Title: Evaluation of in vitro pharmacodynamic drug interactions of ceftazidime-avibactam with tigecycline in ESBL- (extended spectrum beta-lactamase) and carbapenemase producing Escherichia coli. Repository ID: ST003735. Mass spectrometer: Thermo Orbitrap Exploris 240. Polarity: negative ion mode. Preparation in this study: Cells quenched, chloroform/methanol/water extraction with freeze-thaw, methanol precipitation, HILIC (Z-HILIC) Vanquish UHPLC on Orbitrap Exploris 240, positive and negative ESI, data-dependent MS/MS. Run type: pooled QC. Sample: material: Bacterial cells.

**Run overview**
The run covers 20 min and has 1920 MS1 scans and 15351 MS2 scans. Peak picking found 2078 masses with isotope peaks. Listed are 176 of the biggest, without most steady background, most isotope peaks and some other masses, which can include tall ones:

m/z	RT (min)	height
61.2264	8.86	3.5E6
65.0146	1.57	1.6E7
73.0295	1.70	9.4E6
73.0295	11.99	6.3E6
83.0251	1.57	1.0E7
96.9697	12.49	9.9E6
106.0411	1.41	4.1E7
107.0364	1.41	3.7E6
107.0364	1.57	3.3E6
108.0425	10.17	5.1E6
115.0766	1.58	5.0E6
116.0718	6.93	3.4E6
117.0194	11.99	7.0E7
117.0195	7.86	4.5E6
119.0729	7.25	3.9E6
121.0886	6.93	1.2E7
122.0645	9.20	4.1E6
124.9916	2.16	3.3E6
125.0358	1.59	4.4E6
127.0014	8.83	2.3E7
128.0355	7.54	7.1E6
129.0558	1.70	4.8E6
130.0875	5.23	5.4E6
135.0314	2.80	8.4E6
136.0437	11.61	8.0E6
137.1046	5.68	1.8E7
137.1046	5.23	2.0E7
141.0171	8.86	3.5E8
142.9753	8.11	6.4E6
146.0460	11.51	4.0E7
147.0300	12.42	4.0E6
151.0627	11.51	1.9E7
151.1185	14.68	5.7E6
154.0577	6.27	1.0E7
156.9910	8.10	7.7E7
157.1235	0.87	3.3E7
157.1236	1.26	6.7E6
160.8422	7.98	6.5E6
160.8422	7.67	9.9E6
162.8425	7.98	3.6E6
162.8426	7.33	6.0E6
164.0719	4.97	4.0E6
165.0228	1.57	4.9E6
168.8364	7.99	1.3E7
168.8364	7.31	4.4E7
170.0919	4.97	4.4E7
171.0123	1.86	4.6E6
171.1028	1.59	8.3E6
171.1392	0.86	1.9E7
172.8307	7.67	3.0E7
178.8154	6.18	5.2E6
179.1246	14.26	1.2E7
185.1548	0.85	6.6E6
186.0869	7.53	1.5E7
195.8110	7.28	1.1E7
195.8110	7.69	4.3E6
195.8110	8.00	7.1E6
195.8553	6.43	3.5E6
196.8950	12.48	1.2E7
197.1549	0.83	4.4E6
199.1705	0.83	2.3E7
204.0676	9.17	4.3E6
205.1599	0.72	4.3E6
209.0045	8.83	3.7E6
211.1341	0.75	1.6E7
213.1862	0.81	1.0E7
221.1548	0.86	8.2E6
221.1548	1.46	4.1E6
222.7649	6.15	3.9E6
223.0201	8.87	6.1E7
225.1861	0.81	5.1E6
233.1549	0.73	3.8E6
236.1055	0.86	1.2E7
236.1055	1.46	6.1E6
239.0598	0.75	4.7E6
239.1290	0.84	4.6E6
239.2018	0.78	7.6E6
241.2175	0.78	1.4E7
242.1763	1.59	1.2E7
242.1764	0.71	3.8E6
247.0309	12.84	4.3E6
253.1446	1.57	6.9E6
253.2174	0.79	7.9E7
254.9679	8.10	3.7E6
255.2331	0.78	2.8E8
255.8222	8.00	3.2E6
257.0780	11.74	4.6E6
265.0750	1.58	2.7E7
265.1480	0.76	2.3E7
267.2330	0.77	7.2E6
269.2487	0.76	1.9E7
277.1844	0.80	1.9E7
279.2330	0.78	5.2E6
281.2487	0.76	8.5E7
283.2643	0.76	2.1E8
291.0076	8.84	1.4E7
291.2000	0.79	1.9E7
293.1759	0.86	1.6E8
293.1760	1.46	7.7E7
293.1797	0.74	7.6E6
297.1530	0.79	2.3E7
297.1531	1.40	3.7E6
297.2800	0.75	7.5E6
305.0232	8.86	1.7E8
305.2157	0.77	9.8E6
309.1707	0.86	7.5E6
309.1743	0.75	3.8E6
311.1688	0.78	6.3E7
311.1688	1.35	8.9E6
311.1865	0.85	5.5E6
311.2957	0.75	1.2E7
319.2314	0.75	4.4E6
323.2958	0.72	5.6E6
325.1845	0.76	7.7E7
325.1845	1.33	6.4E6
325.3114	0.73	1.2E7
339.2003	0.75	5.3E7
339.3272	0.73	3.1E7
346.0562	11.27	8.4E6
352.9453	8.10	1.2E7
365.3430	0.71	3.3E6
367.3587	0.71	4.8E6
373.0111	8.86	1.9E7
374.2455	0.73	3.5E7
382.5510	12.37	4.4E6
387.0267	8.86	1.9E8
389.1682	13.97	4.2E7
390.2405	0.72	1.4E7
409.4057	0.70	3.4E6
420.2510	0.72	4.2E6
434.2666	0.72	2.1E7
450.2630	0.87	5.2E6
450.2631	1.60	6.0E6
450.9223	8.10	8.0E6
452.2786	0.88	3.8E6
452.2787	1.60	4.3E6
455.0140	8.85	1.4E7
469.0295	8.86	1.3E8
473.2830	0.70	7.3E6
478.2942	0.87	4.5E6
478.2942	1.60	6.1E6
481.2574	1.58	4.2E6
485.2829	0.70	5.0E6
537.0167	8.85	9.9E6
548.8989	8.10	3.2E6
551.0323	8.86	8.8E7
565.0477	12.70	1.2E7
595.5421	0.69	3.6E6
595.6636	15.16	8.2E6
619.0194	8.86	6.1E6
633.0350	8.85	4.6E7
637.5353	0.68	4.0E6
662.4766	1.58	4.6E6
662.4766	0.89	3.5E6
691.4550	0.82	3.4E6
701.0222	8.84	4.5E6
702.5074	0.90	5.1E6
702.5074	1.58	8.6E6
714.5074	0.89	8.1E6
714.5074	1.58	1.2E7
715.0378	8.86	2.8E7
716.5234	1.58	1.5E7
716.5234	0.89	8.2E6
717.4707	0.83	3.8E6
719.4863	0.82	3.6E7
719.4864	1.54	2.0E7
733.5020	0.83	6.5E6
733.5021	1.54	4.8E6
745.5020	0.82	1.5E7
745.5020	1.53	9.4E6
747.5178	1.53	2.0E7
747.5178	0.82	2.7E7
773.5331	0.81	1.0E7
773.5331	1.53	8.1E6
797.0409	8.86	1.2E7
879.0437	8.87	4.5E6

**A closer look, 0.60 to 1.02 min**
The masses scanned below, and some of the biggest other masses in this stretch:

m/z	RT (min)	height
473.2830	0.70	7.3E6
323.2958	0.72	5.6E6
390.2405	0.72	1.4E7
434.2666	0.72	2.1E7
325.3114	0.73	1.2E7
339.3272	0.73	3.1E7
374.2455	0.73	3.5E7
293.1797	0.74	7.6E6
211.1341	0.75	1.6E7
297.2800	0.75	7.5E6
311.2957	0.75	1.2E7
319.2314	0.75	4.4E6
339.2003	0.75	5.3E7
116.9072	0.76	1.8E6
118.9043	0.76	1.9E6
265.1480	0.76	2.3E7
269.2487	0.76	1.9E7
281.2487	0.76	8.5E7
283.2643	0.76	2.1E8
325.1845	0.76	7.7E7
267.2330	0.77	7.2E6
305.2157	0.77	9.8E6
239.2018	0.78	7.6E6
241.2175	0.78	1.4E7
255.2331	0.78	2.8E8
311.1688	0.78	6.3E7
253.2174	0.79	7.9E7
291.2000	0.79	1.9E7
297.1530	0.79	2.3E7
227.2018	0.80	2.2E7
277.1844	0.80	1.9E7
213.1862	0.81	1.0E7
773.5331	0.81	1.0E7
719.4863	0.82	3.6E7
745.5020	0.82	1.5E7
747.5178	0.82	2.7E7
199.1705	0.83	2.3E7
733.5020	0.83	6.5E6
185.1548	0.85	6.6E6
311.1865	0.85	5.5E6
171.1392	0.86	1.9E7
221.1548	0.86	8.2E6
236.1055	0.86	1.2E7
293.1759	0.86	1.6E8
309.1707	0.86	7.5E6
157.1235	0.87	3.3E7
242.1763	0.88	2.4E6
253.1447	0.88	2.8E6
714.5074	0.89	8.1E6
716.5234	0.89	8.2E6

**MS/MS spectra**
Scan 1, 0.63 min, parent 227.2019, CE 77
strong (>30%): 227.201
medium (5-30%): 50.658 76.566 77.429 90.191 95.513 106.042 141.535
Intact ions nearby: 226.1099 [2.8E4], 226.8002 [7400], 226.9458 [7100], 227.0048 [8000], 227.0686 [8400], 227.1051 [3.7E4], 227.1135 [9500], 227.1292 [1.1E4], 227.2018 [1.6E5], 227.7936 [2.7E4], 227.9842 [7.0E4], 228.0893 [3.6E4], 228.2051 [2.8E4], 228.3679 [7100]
Composition C14H27O2-; not identified further. A better scan would help confirm this.

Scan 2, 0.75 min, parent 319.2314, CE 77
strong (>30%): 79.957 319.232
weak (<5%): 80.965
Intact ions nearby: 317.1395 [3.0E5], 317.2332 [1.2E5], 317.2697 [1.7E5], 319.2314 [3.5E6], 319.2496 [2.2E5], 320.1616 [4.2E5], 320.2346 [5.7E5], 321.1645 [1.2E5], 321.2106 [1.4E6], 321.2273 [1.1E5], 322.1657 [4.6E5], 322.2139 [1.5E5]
C17H35O3S-; most likely C17H36O3S as [M-H]-. No structure assigned.
Annotated peaks:
319.232 = precursor
80.965 = HO3S-
Ranked candidates for C17H36O3S [M-H]-:
heptadecane-1-sulfonic acid, CCCCCCCCCCCCCCCCCS(=O)(=O)O: 0.10
none of these: 0.90

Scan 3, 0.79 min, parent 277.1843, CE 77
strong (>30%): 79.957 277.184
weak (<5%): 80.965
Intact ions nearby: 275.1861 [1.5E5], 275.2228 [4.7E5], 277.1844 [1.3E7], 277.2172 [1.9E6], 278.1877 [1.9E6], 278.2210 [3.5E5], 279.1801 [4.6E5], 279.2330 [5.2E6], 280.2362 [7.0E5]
C14H29O3S-; most likely C14H30O3S as [M-H]-. No structure assigned. Class: Organic sulfonic acids and derivatives.
Ranked candidates for C14H30O3S [M-H]-:
tetradecane-1-sulfonic acid, CCCCCCCCCCCCCCS(=O)(=O)O: 0.46
tetradecane-6-sulfonic acid, CCCCCCCCC(CCCCC)S(=O)(=O)O: 0.03
tetradecane-5-sulfonic acid, CCCCCCCCCC(CCCC)S(=O)(=O)O: 0.03
none of these: 0.48

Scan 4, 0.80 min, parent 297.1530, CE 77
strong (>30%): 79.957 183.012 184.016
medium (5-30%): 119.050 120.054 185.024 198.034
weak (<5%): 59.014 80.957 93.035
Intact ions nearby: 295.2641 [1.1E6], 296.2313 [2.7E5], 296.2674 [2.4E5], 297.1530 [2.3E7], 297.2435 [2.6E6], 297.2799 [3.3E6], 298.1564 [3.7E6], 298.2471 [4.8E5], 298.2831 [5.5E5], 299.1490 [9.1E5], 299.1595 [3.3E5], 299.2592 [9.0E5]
[M-H]- of C16H26O3S; a weak lead is 4-decan-3-ylbenzenesulfonic acid, CCCCCCCC(CC)c1ccc(S(=O)(=O)O)cc1 or something close to it.
Annotated peaks:
183.012 = C8H7O3S-
119.050 = C8H7O-
Ranked candidates for C16H26O3S [M-H]-:
4-decan-3-ylbenzenesulfonic acid, CCCCCCCC(CC)c1ccc(S(=O)(=O)O)cc1: 0.25
4-decan-5-ylbenzenesulfonic acid, CCCCCC(CCCC)c1ccc(S(=O)(=O)O)cc1: 0.13
C10-LAS, CCCCCCC(CCC)c1ccc(S(=O)(=O)O)cc1: 0.10
4-decan-2-ylbenzenesulfonic acid, CCCCCCCCC(C)c1ccc(S(=O)(=O)O)cc1: 0.09
none of these: 0.43

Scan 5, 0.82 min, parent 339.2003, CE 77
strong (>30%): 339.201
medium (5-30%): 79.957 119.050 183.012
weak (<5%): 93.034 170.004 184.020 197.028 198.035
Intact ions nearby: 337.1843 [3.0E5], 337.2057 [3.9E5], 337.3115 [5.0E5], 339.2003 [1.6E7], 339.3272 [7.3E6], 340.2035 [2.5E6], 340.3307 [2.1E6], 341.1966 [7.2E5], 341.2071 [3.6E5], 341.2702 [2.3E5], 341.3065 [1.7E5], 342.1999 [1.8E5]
Reads as calcium adduct ion (CaC13H35N2O3S-).

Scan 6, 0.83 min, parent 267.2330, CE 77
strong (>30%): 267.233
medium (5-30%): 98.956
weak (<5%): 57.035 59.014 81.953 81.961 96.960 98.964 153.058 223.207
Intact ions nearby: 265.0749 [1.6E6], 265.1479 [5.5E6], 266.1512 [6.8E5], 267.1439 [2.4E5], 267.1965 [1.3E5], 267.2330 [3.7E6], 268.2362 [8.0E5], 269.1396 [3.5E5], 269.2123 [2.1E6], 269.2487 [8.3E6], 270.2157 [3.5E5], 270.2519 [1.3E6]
Composition C17H31O2-; not identified further. Possibly formed in the source.

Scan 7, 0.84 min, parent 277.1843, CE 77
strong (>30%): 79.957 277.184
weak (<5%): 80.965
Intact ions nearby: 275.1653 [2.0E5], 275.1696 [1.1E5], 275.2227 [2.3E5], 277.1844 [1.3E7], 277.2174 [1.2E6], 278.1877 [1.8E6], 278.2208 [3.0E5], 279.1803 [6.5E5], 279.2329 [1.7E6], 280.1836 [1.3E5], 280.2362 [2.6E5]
C14H29O3S-; most likely C14H30O3S as [M-H]-. No structure assigned.
Ranked candidates for C14H30O3S [M-H]-:
tetradecane-1-sulfonic acid, CCCCCCCCCCCCCCS(=O)(=O)O: 0.14
none of these: 0.86

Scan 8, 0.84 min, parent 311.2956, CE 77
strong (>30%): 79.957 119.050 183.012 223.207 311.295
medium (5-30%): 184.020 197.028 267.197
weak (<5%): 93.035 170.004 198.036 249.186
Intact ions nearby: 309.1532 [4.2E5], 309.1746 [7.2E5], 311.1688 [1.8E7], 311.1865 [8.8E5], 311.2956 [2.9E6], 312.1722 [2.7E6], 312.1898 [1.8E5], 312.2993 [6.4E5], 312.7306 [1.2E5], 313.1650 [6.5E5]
Ion formula probably C20H39O2-. The spectrum may be mixed.

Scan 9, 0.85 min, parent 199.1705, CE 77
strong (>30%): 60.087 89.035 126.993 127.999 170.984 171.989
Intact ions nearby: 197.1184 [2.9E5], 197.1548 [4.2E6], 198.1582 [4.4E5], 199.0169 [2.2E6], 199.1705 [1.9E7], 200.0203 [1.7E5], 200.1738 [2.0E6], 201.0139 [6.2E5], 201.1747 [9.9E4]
Ion formula probably C12H23O2-. Some main peaks are unassigned, so the spectrum may be mixed.

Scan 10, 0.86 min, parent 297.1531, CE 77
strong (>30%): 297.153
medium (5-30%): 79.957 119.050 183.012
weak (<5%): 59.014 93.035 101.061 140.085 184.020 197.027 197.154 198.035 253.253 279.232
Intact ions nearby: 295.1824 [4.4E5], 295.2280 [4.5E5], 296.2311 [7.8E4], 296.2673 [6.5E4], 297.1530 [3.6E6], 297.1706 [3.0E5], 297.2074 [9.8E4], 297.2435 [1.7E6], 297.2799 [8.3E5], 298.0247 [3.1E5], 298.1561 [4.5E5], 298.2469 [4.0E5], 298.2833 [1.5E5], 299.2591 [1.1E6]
[M-H]- of C16H26O3S; a weak lead is 4-decan-3-ylbenzenesulfonic acid, CCCCCCCC(CC)c1ccc(S(=O)(=O)O)cc1 or something close to it.
Annotated peaks:
297.153 = precursor
197.154 = C12H21O2- (C4H4OS lost)
197.027 = C9H9O3S-
184.020 = C8H8O3S-•
183.012 = C8H7O3S-
119.050 = C8H7O-
101.061 = C5H9O2-
59.014 = C2H3O2-
Ranked candidates for C16H26O3S [M-H]-:
4-decan-3-ylbenzenesulfonic acid, CCCCCCCC(CC)c1ccc(S(=O)(=O)O)cc1: 0.26
4-decan-5-ylbenzenesulfonic acid, CCCCCC(CCCC)c1ccc(S(=O)(=O)O)cc1: 0.13
C10-LAS, CCCCCCC(CCC)c1ccc(S(=O)(=O)O)cc1: 0.10
4-decan-2-ylbenzenesulfonic acid, CCCCCCCCC(C)c1ccc(S(=O)(=O)O)cc1: 0.09
none of these: 0.42

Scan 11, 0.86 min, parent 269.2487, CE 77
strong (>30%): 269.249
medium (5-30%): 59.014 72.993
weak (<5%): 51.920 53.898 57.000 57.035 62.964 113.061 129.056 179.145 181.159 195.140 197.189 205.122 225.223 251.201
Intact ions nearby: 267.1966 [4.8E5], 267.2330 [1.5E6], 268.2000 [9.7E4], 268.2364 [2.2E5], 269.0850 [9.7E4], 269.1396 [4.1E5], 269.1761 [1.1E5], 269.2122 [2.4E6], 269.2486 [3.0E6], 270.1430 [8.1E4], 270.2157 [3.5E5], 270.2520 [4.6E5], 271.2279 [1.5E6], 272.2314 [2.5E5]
Composition C17H33O2-; not identified further. Possibly formed in the source.
Annotated peaks:
269.249 = precursor
225.223 = C15H29O- (C2H4O lost)
181.159 = C12H21O- (C5H12O lost)
113.061 = C6H9O2-
59.014 = C2H3O2-
57.035 = C3H5O-

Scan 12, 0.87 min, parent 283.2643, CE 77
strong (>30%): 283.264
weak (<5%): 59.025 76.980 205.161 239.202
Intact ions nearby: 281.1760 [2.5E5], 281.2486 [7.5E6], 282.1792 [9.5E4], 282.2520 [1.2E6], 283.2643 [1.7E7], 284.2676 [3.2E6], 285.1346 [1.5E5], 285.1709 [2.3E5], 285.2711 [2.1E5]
Composition C18H35O2-; not identified further. A better scan would help confirm this.

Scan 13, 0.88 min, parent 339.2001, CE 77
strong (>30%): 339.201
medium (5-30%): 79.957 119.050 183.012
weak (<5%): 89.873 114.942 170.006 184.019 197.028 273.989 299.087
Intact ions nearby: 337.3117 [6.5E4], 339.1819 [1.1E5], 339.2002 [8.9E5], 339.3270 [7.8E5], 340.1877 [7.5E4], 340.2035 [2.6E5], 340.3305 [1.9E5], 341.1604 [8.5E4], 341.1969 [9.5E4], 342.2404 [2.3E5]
Reads as calcium adduct ion (CaC13H35N2O3S-).

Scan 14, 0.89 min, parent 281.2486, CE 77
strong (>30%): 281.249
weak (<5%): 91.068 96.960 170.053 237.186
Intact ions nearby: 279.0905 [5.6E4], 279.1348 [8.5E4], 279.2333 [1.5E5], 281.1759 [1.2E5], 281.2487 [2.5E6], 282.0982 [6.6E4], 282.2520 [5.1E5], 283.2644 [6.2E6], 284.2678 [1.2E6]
Composition C18H33O2-; not identified further. Possibly formed in the source.

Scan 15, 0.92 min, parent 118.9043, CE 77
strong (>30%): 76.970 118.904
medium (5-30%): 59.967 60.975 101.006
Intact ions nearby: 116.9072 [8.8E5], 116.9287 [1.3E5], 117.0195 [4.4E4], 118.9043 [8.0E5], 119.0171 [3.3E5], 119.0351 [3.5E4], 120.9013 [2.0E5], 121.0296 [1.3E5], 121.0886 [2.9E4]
Reads as inorganic or metal-containing ion.

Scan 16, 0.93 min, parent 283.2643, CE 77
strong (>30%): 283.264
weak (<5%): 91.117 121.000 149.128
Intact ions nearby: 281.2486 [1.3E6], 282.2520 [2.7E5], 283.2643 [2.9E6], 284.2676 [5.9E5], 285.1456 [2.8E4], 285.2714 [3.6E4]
Composition C18H35O2-; not identified further.

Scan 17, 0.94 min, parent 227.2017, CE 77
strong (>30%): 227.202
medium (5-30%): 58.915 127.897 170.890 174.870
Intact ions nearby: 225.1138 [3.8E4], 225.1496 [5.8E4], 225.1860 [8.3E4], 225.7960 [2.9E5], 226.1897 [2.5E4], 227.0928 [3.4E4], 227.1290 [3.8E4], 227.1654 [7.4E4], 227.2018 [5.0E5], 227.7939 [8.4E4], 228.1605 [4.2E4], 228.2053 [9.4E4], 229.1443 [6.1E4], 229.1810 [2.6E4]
Composition C14H27O2-; not identified further. Possibly formed in the source.

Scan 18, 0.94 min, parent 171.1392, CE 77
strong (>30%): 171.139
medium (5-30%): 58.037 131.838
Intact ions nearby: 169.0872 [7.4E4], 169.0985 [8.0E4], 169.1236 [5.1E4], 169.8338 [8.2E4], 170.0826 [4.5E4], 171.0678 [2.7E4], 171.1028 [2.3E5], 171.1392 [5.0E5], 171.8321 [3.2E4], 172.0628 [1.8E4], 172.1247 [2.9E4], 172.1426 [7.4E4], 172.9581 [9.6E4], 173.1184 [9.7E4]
Composition C10H19O2-; not identified further. A better scan would help confirm this.

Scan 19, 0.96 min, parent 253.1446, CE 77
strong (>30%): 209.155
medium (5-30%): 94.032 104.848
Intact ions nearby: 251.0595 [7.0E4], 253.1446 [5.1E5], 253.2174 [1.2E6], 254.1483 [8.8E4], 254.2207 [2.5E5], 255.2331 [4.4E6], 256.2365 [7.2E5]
C14H21O4-; most likely C14H22O4 as [M-H]-. No structure assigned. The spectrum may be mixed.
Annotated peaks:
209.155 = C13H21O2- (CO2 lost)
Ranked candidates for C14H22O4 [M-H]-:
C=C1C(=O)OC(CCCCCCCC)C1C(=O)O: 0.34
4-methyl-2-octyl-5-oxo-2H-furan-3-carboxylic acid, CCCCCCCCC1OC(=O)C(C)=C1C(=O)O: 0.04
none of these: 0.62

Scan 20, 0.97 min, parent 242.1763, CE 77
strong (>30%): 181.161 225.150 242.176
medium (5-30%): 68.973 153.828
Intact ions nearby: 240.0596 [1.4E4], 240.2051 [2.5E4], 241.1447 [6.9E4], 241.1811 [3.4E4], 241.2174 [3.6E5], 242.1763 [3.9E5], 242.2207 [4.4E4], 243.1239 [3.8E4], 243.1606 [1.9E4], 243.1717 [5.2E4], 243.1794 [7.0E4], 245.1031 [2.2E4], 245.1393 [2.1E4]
Ion formula probably C13H24NO3-.
Annotated peaks:
242.176 = precursor
225.150 = C13H21O3- (NH3 lost)
181.161 = C12H21O- (CH3NO2 lost)
Ranked candidates for C13H25NO3 [M-H]-:
Val-C8:0, CCCCCCCC(=O)NC(C(=O)O)C(C)C: 0.10
N-Undecanoylglycine, CCCCCCCCCCC(=O)NCC(=O)O: 0.04
2-amino-8-oxotridecanoic acid, CCCCCC(=O)CCCCCC(N)C(=O)O: 0.04
none of these: 0.82

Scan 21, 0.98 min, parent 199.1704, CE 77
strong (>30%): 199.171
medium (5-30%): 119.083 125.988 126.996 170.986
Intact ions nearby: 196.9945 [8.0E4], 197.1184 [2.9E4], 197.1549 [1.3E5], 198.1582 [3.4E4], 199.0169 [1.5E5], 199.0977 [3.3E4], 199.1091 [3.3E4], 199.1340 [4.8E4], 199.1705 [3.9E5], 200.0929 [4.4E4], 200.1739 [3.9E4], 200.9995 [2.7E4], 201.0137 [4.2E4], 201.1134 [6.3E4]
Composition C12H23O2-; not identified further.

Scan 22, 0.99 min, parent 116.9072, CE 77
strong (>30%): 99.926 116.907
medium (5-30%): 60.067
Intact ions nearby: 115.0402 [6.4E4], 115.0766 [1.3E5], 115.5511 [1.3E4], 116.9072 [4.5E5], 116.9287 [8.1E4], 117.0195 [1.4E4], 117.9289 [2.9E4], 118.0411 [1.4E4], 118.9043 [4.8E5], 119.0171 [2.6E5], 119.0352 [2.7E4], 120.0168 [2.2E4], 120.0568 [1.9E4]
Composition CCl3-; not identified further. A better scan would help confirm this.

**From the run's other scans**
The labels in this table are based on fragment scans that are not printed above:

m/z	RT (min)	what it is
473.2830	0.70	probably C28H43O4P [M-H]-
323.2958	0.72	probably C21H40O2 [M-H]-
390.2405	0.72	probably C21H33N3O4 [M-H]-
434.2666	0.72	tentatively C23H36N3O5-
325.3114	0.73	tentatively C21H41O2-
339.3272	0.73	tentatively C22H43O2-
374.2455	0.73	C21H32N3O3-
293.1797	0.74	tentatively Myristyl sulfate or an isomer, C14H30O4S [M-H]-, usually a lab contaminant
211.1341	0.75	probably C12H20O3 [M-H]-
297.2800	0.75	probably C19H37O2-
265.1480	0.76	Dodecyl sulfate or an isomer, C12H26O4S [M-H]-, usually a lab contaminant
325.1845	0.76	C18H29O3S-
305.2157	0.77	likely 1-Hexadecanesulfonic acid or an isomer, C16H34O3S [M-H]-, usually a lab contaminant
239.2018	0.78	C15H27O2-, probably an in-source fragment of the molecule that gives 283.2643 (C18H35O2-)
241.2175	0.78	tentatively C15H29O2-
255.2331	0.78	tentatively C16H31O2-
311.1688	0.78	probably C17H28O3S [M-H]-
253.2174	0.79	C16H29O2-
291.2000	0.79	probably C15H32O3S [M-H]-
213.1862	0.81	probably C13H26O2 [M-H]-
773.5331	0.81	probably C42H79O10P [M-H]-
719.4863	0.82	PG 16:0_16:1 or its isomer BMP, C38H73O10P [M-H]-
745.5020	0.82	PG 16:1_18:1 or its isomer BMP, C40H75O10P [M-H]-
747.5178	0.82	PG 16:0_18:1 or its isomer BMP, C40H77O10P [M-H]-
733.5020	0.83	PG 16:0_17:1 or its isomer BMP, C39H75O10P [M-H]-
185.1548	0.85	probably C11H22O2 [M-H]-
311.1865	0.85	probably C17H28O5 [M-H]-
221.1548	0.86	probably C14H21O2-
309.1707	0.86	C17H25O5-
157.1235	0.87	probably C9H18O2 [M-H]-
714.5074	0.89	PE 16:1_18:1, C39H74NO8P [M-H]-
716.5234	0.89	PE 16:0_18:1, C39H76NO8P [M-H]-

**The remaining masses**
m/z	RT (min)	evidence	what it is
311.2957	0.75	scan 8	tentatively C20H39O2- (the spectrum may be mixed)
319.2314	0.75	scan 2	probably C17H36O3S [M-H]-
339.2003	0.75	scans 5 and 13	probably a calcium adduct ion
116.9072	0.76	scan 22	probably CCl3-
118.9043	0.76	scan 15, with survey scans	probably an isotope peak of 116.9072
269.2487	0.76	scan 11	C17H33O2-
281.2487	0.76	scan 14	probably C18H33O2-
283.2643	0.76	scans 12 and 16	probably C18H35O2-
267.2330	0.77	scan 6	probably C17H31O2-
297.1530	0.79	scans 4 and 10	tentatively 4-decan-3-ylbenzenesulfonic acid or an isomer, C16H26O3S [M-H]-, usually a lab contaminant
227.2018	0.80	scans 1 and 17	probably C14H27O2-
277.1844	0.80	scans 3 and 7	probably C14H30O3S [M-H]-
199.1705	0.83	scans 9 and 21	tentatively C12H23O2- (the spectrum may be mixed)
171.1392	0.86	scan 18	probably C10H19O2-
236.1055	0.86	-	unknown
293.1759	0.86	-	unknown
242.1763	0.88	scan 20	tentatively C13H24NO3-
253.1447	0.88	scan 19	probably C14H22O4 [M-H]- (the spectrum may be mixed)